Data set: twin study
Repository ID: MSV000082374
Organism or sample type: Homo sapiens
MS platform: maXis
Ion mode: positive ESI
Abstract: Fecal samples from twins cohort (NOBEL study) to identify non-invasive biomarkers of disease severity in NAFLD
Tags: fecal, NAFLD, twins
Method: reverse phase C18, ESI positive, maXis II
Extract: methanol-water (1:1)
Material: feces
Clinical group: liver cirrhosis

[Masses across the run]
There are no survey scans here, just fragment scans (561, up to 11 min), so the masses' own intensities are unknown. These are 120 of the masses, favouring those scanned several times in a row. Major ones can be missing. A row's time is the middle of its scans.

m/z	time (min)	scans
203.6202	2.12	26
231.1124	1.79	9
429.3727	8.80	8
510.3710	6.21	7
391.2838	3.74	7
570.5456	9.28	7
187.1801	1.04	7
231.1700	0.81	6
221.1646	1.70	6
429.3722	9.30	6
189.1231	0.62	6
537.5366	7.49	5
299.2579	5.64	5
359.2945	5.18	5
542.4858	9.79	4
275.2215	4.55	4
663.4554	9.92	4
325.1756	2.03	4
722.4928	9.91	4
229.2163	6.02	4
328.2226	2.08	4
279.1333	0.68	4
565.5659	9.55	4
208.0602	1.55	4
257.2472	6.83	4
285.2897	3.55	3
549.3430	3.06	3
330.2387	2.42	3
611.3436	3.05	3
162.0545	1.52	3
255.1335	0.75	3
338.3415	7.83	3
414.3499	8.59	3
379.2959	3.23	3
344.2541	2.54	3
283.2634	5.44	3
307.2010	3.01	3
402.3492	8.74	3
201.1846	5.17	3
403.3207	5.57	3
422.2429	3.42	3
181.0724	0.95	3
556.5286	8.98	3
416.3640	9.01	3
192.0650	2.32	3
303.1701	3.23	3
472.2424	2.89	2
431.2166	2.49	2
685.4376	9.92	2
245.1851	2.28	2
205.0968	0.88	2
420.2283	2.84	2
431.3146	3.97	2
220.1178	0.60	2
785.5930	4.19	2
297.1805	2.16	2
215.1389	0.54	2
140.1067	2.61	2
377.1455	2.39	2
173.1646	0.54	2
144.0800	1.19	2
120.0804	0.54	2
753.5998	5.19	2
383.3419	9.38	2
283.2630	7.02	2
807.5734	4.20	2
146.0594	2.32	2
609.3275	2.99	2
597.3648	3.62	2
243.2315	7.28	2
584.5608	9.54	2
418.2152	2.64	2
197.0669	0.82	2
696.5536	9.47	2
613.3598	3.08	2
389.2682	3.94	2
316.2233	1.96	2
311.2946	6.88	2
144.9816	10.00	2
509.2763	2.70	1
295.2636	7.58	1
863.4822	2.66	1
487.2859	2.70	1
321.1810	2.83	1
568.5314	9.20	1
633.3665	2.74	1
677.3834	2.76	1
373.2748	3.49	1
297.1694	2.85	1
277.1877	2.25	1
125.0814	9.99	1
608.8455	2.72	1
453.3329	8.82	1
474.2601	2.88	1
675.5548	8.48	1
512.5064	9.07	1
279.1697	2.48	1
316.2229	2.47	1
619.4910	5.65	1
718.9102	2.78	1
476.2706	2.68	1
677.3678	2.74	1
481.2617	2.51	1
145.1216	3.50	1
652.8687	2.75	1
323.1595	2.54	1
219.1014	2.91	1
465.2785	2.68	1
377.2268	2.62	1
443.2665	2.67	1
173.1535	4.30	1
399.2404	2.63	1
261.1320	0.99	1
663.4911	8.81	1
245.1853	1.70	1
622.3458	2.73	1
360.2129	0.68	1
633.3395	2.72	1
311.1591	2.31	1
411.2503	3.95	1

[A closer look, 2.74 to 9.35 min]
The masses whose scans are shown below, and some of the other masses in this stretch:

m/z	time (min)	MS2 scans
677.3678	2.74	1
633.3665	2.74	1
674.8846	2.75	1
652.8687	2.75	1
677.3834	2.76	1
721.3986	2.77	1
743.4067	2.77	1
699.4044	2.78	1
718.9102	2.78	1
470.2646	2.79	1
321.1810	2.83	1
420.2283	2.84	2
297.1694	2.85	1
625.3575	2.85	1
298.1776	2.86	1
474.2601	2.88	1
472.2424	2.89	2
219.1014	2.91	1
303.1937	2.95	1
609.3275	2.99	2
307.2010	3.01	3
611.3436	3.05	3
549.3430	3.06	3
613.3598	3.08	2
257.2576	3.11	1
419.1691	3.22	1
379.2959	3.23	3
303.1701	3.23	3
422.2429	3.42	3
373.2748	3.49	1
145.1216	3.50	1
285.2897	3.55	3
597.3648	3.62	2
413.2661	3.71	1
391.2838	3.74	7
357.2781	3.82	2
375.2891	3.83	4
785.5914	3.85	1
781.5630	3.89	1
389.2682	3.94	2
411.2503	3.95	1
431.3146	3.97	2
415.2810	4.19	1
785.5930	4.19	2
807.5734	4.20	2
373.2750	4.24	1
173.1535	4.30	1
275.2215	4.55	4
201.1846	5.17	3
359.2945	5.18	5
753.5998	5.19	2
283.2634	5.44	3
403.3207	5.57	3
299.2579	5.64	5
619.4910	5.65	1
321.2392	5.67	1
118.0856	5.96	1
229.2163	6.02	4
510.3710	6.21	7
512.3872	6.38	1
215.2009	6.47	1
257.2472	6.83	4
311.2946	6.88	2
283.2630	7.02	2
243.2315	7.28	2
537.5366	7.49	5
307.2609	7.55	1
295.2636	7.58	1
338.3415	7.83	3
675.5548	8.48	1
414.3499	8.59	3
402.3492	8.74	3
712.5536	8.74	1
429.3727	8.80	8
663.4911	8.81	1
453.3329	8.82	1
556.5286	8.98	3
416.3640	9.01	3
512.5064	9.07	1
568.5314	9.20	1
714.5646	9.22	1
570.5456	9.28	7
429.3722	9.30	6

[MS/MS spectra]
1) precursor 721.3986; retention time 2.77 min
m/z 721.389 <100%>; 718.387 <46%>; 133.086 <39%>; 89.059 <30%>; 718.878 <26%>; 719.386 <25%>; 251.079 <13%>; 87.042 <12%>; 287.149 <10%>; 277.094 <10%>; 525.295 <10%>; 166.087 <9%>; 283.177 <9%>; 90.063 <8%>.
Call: Small ions: 133.086 C6H13O3+, 89.059 C4H9O2+. Often a marker: 133.086 (polyethylene glycol unit), 89.059 (polyethylene glycol unit); isomers are possible.

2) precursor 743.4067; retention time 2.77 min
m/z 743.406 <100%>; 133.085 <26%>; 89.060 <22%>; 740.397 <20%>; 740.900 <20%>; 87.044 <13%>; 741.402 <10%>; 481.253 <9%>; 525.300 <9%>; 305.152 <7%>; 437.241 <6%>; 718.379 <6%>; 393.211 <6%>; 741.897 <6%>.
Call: Small ions: 89.060 C4H9O2+, 87.044 C4H7O2+. Often a marker: 89.060 (polyethylene glycol unit); isomers are possible.

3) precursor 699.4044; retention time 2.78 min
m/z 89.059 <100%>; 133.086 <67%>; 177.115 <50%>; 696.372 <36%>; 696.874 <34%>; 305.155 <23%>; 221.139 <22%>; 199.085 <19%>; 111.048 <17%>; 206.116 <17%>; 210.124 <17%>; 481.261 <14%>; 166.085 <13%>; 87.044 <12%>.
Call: Tentative composition C36H55N6O8+. This ion alone may not settle the call.
Peaks:
- 87.044: C4H7O2+
- 166.085: C9H12NO2+
- 199.085: C12H11N2O+
- 210.124: C12H18O3+•
- 305.155: C10H21N6O5+
- 481.261: C23H37N4O7+

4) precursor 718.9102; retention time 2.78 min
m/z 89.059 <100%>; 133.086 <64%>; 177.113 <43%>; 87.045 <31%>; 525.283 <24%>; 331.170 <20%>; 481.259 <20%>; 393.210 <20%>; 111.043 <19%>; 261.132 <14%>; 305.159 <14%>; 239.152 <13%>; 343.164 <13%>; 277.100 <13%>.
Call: Small ions: 89.059 C4H9O2+, 87.045 C4H7O2+. Often a marker: 89.059 (polyethylene glycol unit); isomers are possible.

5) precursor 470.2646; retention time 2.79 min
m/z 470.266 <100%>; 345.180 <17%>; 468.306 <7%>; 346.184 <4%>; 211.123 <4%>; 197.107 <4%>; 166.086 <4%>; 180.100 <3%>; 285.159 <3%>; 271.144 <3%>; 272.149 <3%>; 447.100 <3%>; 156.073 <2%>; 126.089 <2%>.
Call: Tentative composition C26H36N3O5+.
Peaks:
- 166.086: C9H12NO2+
- 197.107: C13H13N2+
- 211.123: C14H15N2+
- 271.144: C16H19N2O2+
- 272.149: C13H22NO5+
- 285.159: C17H21N2O2+
- 345.180: C19H25N2O4+
- 470.266: precursor

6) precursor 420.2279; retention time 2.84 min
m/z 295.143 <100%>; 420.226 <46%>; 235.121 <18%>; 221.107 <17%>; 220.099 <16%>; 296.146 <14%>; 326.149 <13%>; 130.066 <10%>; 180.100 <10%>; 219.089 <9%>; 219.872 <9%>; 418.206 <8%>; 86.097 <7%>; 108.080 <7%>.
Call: Tentative composition C25H30N3O3+.
Chance of each structure for C25H29N3O3 [M+H]+:
- CC(C)N(CCCCOCC(=O)O)c1cnc(-c2ccccc2)c(-c2ccccc2)n1 (0.22)
- other (0.78)
Peaks:
- 86.097: C5H12N+
- 108.080: C7H10N+
- 130.066: C9H8N+
- 180.100: C10H14NO2+
- 220.099: C15H12N2+•
- 221.107: C15H13N2+
- 235.121: C16H15N2+
- 295.143: C18H19N2O2+
- 326.149: C18H20N3O3+ (loss of C7H10)
- 420.226: precursor

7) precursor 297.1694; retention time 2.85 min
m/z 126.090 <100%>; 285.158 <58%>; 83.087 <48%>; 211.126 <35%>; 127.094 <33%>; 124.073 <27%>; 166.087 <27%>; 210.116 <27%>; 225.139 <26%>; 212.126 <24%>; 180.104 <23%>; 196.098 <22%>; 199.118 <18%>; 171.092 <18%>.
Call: Tentative composition C17H21N4O+. This scan alone may not settle the call. Much of the strong signal is not assigned to this ion.

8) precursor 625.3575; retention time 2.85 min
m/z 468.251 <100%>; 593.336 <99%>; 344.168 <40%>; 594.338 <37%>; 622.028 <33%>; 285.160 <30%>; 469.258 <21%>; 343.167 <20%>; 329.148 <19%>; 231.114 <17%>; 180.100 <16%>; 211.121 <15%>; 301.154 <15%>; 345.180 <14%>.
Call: Ion C34H49N4O7+, likely [M+H]+ of C34H48N4O7; structure open. This scan alone may not settle the call.
Peaks:
- 211.121: C14H15N2+
- 285.160: C17H21N2O2+
- 301.154: C17H21N2O3+
- 329.148: C18H21N2O4+
- 343.167: C24H23O2+
- 344.168: C16H26NO7+
- 345.180: C19H25N2O4+
- 468.251: C31H34NO3+
- 469.258: C28H37O6+

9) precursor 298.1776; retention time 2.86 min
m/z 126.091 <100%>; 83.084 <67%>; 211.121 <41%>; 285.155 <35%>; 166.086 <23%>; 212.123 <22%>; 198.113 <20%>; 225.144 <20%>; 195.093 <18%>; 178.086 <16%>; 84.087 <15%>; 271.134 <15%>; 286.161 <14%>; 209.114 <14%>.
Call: Tentative composition C19H24NO2+. This scan alone may not settle the call. Much of the strong signal is not assigned to this ion.

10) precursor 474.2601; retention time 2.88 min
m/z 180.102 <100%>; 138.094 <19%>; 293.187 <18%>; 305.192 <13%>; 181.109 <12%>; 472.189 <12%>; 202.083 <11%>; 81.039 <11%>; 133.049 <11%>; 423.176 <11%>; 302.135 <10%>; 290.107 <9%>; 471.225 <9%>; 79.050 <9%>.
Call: No confident match or formula.

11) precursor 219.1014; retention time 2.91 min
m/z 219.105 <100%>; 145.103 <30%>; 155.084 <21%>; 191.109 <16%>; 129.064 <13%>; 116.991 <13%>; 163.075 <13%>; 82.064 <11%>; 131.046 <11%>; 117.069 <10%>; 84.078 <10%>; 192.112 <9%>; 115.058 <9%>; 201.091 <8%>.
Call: Precursor loses H2O to 201.091, CH2O2 + H2O to 155.084. Small ions: 155.084 C12H11+, 117.069 C9H9+, 82.064 C5H8N+.

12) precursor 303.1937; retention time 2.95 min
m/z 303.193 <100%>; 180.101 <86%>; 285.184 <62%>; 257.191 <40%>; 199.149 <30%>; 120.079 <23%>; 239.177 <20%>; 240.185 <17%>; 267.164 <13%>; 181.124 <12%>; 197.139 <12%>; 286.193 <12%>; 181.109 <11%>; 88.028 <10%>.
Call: Tentative composition C19H27O3+.

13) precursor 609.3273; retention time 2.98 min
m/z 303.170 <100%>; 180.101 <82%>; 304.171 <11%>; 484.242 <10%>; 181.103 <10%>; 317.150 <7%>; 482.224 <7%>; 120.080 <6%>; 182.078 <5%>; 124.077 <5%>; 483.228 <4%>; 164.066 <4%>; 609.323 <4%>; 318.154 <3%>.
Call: Ion C33H45N4O7+, likely [M+H]+ of C33H44N4O7; structure open.
Peaks:
- 120.080: C8H10N+
- 180.101: C10H14NO2+
- 303.170: C17H23N2O3+
- 317.150: C17H21N2O4+
- 484.242: C26H34N3O6+
- 609.323: precursor

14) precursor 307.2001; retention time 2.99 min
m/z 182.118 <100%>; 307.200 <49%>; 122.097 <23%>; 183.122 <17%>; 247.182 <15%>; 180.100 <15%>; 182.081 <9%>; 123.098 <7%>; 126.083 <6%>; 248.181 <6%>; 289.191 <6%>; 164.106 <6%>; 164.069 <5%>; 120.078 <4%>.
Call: Ion C17H27N2O3+, likely [M+H]+ of C17H26N2O3; structure open.
Peaks:
- 122.097: C8H12N+
- 164.069: C9H10NO2+
- 164.106: C10H14NO+
- 180.100: C10H14NO2+
- 182.081: C9H12NO3+
- 182.118: C10H16NO2+
- 289.191: C17H25N2O2+ (loss of H2O)
- 307.200: precursor

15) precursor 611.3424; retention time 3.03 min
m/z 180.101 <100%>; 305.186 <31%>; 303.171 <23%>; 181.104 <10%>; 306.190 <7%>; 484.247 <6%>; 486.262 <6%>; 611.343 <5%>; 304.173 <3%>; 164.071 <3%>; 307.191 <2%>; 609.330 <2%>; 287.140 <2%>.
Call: Ion C33H47N4O7+, likely [M+H]+ of C33H46N4O7; structure open. Class: Tetrapyrroles and derivatives.
Peaks:
- 180.101: C10H14NO2+
- 305.186: C17H25N2O3+
- 484.247: C31H34NO4+
- 486.262: C31H36NO4+
- 611.343: precursor

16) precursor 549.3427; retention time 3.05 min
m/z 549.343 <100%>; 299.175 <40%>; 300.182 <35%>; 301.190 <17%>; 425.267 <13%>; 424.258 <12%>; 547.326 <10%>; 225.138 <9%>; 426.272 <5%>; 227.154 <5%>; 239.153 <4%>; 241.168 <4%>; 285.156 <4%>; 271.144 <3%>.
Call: Ion C32H45N4O4+, likely [M+H]+ of C32H44N4O4; structure open. Class: Tetrapyrroles and derivatives. This scan alone may not settle the call.
Peaks:
- 225.138: C15H17N2+
- 227.154: C15H19N2+
- 239.153: C16H19N2+
- 241.168: C16H21N2+
- 271.144: C16H19N2O2+
- 285.156: C12H21N4O4+
- 299.175: C18H23N2O2+
- 300.182: C18H24N2O2+•
- 301.190: C18H25N2O2+
- 424.258: C25H34N3O3+
- 425.267: C27H37O4+
- 549.343: precursor

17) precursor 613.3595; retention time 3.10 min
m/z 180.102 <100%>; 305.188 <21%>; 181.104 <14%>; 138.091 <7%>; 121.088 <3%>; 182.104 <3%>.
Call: Tentative composition C33H49N4O7+.
Peaks:
- 138.091: C8H12NO+
- 180.102: C10H14NO2+

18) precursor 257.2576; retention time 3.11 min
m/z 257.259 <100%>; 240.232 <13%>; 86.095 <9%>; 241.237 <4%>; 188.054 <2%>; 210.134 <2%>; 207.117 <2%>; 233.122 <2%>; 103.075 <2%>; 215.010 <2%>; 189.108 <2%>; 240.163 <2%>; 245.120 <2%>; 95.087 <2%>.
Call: Ion C15H33N2O+, likely [M+H]+ of C15H32N2O; structure open.

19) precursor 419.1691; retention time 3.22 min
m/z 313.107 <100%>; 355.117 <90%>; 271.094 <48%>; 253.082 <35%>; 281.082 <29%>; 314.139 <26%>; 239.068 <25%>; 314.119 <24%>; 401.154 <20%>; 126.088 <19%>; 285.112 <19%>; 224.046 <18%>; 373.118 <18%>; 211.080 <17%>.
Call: Tentative composition C22H27O8+. This scan alone may not settle the call.

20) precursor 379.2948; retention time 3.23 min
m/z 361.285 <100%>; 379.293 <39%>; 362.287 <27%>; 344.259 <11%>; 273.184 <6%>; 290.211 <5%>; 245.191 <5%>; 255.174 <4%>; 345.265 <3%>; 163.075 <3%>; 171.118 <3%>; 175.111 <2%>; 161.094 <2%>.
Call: Ion C22H39N2O3+, likely [M+H]+ of C22H38N2O3; structure open.
Peaks:
- 290.211: C18H28NO2+ (loss of C4H11NO)
- 344.259: C22H34NO2+ (loss of H2O + NH3)
- 361.285: C22H37N2O2+ (loss of H2O)
- 379.293: precursor

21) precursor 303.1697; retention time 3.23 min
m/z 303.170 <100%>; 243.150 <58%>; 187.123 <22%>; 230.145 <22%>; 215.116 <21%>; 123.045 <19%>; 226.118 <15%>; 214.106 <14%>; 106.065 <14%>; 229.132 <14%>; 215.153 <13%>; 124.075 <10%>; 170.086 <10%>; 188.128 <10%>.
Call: Tentative composition C17H23N2O3+.

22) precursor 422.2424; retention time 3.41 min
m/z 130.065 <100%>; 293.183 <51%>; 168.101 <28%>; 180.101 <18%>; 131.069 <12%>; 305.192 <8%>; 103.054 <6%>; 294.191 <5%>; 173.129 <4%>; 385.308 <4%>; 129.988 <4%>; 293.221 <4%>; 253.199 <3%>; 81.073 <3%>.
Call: Ion C25H32N3O3+, likely [M+H]+ of C25H31N3O3; structure open.
Peaks:
- 103.054: C8H7+
- 130.065: C9H8N+
- 168.101: C9H14NO2+
- 173.129: C8H17N2O2+
- 180.101: C10H14NO2+
- 293.183: C16H25N2O3+

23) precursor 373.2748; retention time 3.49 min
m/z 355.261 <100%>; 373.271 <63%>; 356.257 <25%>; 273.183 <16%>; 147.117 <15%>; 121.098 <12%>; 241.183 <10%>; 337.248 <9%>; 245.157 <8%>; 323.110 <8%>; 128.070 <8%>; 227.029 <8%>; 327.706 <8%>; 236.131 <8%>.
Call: Tentative composition C24H37O3+.
Peaks:
- 147.117: C11H15+
- 273.183: C18H25O2+
- 355.261: C24H35O2+ (loss of H2O)
- 373.271: precursor

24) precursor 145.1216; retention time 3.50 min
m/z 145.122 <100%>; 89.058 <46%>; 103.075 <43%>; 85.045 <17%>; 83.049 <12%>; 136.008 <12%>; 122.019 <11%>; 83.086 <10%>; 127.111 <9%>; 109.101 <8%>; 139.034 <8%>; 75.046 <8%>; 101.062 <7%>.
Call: Ion formula C8H17O2+; adduct and structure open. This scan alone may not settle the call.

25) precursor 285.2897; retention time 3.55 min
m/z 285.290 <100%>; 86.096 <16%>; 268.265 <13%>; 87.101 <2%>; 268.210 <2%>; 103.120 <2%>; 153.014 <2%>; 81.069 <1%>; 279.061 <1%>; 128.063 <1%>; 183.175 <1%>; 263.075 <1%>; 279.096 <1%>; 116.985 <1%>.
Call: Ion C17H37N2O+, likely [M+H]+ of C17H36N2O; structure open.

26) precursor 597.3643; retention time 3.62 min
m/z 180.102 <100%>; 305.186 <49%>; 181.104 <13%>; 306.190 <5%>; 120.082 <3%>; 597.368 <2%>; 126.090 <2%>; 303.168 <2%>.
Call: Likely Stercobilinogen, CCC1C(=O)NC(Cc2[nH]c(Cc3[nH]c(CC4NC(=O)C(C)C4CC)c(C)c3CCC(=O)O)c(CCC(=O)O)c2C)C1C (C33H48N4O6, [M+H]+). Class: Tetrapyrroles and derivatives.
Chance of each structure for C33H48N4O6 [M+H]+:
- Stercobilinogen, CCC1C(=O)NC(Cc2[nH]c(Cc3[nH]c(CC4NC(=O)C(C)C4CC)c(C)c3CCC(=O)O)c(CCC(=O)O)c2C)C1C (0.72)
- other (0.28)
Peaks:
- 180.102: C10H14NO2+
- 305.186: C17H25N2O3+
- 597.368: precursor

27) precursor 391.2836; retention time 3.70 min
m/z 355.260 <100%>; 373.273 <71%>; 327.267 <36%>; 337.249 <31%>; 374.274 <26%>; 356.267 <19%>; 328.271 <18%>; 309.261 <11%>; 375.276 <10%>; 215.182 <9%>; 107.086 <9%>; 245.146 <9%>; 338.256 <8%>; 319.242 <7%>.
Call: [M+H]+ of C24H38O4. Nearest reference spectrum 12-Ketolithocholic acid, C12(C)CCC(O)CC1CCC1C2CC(=O)C2(C)C(C(C)CCC(=O)O)CCC12; the fit is partial, so an isomer is as likely. The spectrum does not separate it from 3a,7k-chenodeoxy-cholic-acid (CC(CCC(=O)O)C1CCC2C3C(=O)CC4CC(O)CCC4(C)C3CCC12C).
Peaks:
- 319.242: C24H31+
- 327.267: C23H35O+ (loss of CH2O2 + H2O)
- 337.249: C24H33O+ (loss of 3 H2O)
- 355.260: C24H35O2+ (loss of 2 H2O)
- 356.267: C24H36O2+•
- 373.273: C24H37O3+ (loss of H2O)

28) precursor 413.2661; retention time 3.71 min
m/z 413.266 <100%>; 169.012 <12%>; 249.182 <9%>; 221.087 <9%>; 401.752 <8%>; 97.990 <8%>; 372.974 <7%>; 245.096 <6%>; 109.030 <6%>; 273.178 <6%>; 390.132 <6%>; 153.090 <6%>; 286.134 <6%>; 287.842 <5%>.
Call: Appears at about the same time as scan 27, and together they fit one molecule, C24H38O4, as [M+H]+ there and [M+Na]+ here. That would make the ion C24H38NaO4+.

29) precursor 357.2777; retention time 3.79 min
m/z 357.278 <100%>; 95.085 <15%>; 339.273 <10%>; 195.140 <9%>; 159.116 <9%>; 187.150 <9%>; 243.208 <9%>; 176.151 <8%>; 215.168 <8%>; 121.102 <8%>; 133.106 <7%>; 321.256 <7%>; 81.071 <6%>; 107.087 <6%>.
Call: Tentative composition C24H37O2+.

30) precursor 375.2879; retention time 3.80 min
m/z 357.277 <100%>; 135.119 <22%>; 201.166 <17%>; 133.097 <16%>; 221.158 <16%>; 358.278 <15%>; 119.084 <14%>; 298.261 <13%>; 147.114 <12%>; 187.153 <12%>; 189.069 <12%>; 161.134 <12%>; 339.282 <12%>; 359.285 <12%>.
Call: Ion formula C24H39O3+; adduct and structure open. Much of the strong signal is not assigned to this ion.

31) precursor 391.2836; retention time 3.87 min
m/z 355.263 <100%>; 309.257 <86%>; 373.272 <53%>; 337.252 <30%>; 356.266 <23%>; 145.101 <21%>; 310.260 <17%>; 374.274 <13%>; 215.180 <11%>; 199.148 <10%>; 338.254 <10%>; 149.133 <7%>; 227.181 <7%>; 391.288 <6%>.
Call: C24H38O4, seen as [M+H]+. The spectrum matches 12-Ketolithocholic acid, CC(CCC(=O)O)C1CCC2C3CCC4CC(O)CCC4(C)C3CC(=O)C12C (MSI level 2). Stereochemistry is not determined.
Peaks:
- 145.101: C11H13+
- 149.133: C11H17+
- 199.148: C15H19+
- 215.180: C16H23+
- 309.257: C23H33+
- 337.252: C24H33O+ (loss of 3 H2O)
- 355.263: C24H35O2+ (loss of 2 H2O)
- 373.272: C24H37O3+ (loss of H2O)

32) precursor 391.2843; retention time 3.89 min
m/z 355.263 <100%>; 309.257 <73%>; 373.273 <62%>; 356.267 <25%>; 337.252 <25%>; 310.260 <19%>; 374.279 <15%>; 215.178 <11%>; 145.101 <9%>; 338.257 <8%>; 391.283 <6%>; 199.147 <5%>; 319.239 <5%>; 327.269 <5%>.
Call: Putatively 12-Ketolithocholic acid (C24H38O4, [M+H]+): CC(CCC(=O)O)C1CCC2C3CCC4CC(O)CCC4(C)C3CC(=O)C12C Stereochemistry is not determined.
Peaks:
- 145.101: C11H13+
- 199.147: C15H19+
- 215.178: C16H23+
- 309.257: C23H33+
- 319.239: C24H31+
- 327.269: C23H35O+ (loss of CH2O2 + H2O)
- 337.252: C24H33O+ (loss of 3 H2O)
- 355.263: C24H35O2+ (loss of 2 H2O)
- 373.273: C24H37O3+ (loss of H2O)
- 391.283: precursor

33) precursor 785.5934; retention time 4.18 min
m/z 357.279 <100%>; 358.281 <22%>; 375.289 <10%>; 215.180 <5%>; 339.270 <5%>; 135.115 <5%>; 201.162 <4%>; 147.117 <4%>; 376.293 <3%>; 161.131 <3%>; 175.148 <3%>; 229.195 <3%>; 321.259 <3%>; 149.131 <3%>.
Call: Ion formula C48H81O8+; adduct and structure open. Class: Steroids and steroid derivatives.
Peaks:
- 215.180: C16H23+
- 357.279: C24H37O2+
- 375.289: C24H39O3+

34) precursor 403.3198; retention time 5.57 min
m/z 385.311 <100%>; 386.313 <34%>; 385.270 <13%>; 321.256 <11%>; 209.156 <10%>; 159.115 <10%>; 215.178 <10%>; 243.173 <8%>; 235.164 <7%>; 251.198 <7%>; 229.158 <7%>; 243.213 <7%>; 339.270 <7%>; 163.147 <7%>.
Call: Ion formula C26H43O3+; adduct and structure open.
Chance of each structure for C26H42O3 [M+H]+:
- CC(CCC(C)C1CCC2C3CC=C4CC(O)CCC4(C)C3CCC12C)C(=O)O (0.15)
- other (0.85)
Peaks:
- 159.115: C12H15+
- 163.147: C12H19+
- 215.178: C16H23+
- 229.158: C16H21O+
- 243.173: C17H23O+
- 321.256: C24H33+
- 385.311: C26H41O2+ (loss of H2O)

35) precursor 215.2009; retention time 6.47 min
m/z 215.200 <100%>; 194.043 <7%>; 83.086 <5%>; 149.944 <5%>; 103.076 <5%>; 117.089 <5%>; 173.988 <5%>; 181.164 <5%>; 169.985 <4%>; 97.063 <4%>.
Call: Ion C13H27O2+, likely [M+H]+ of C13H26O2; structure open.

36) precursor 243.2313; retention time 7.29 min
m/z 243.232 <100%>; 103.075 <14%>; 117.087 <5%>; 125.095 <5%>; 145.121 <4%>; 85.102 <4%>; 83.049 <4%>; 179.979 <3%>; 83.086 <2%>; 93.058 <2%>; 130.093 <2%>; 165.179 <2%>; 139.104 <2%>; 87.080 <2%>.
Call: Ion C15H31O2+, likely [M+H]+ of C15H30O2; structure open.
Chance of each structure for C15H30O2 [M+H]+:
- Methyl tetradecanoate, CCCCCCCCCCCCCC(=O)OC (0.32)
- 8-methylnonyl 3-methylbutanoate, CC(C)CCCCCCCOC(=O)CC(C)C (0.03)
- other (0.65)
Peaks:
- 83.049: C5H7O+
- 83.086: C6H11+
- 87.080: C5H11O+
- 103.075: C5H11O2+
- 125.095: C8H13O+
- 145.121: C8H17O2+ (loss of C7H14)
- 243.232: precursor

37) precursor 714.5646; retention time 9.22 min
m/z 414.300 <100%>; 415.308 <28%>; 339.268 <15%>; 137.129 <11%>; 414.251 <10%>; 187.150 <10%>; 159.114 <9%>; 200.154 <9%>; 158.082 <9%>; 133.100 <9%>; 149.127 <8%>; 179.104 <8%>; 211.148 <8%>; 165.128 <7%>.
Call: Ion formula C44H76NO6+; adduct and structure open.
Peaks:
- 133.100: C10H13+
- 165.128: C11H17O+
- 211.148: C16H19+
- 339.268: C24H35O+
- 414.300: C26H40NO3+
- 415.308: C26H41NO3+•

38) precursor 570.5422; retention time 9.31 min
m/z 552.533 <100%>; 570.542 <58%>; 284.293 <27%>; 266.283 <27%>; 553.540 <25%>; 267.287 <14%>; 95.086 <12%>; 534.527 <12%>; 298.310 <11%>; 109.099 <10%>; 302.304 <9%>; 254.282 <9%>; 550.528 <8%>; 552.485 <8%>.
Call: Lipid Cer 35:0;O3 (C35H71NO4, [M+H]+); chains and positions are not fixed.
Peaks:
- 254.282: C17H36N+
- 266.283: C18H36N+
- 284.293: C18H38NO+
- 298.310: C19H40NO+
- 302.304: C18H40NO2+
- 552.533: C35H70NO3+ (loss of H2O)
- 570.542: precursor

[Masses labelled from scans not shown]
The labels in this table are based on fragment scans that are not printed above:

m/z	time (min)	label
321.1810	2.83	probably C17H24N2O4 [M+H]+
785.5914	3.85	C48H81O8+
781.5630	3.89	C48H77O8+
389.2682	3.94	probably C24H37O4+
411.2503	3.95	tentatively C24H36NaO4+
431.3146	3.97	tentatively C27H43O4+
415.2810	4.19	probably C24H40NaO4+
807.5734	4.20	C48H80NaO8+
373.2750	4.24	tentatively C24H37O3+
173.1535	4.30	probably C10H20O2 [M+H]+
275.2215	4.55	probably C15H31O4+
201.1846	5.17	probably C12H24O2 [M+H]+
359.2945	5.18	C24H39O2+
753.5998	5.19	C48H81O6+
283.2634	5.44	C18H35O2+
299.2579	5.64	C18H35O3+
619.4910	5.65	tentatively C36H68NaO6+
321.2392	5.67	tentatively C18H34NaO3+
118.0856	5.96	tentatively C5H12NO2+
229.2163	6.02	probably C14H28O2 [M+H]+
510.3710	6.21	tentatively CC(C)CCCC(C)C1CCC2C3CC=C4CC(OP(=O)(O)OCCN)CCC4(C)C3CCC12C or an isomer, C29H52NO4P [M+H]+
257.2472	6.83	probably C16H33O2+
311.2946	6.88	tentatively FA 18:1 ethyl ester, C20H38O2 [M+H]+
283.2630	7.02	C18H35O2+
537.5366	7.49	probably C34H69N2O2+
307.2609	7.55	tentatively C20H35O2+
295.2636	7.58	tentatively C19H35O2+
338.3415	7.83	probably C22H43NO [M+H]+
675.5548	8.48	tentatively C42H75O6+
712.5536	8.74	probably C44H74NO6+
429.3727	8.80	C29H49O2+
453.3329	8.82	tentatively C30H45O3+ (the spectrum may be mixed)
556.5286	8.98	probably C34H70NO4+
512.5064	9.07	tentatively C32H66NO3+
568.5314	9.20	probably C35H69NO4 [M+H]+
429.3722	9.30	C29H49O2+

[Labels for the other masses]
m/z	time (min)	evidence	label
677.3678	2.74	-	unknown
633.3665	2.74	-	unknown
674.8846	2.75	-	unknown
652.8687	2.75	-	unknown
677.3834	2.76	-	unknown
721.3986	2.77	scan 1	unknown
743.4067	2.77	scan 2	unknown
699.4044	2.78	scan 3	tentatively C36H55N6O8+
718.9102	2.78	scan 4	unknown
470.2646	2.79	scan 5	tentatively C26H36N3O5+
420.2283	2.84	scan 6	tentatively C25H30N3O3+
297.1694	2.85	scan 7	tentatively C17H21N4O+ (the spectrum may be mixed)
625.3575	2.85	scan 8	probably C34H48N4O7 [M+H]+
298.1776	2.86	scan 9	tentatively C19H24NO2+ (the spectrum may be mixed)
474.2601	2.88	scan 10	unknown
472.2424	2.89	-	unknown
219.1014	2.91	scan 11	unknown
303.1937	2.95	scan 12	tentatively C19H27O3+
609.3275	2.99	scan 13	probably C33H44N4O7 [M+H]+
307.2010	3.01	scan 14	probably C17H26N2O3 [M+H]+
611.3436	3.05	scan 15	probably C33H46N4O7 [M+H]+
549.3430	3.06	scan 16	probably C32H44N4O4 [M+H]+
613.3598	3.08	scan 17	tentatively C33H49N4O7+
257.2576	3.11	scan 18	probably C15H32N2O [M+H]+
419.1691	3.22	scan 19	tentatively C22H27O8+
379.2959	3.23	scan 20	probably C22H38N2O3 [M+H]+
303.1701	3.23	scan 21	tentatively C17H23N2O3+
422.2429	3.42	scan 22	probably C25H31N3O3 [M+H]+
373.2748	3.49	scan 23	tentatively C24H37O3+
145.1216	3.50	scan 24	probably C8H17O2+
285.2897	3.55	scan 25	probably C17H36N2O [M+H]+
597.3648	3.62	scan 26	likely Stercobilinogen, C33H48N4O6 [M+H]+
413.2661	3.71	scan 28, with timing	probably [M+Na]+ of the molecule that gives 391.2838 (putatively 12-Ketolithocholic acid)
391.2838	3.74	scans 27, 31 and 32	putatively 12-Ketolithocholic acid, C24H38O4 [M+H]+
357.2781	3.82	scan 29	tentatively C24H37O2+
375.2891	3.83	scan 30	probably C24H39O3+ (the spectrum may be mixed)
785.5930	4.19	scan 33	C48H81O8+
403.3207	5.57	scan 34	C26H43O3+
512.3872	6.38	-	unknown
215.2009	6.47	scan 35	probably C13H26O2 [M+H]+
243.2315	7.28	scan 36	probably C15H30O2 [M+H]+
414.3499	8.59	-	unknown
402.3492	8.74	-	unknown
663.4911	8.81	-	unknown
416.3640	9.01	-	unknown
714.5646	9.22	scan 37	C44H76NO6+
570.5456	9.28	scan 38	Cer 35:0;O3, C35H71NO4 [M+H]+

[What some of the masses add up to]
- At 3.74 min, 2 masses probably come from one molecule, putatively 12-Ketolithocholic acid (C24H38O4): 391.2838 [M+H]+ and 413.2661 [M+Na]+.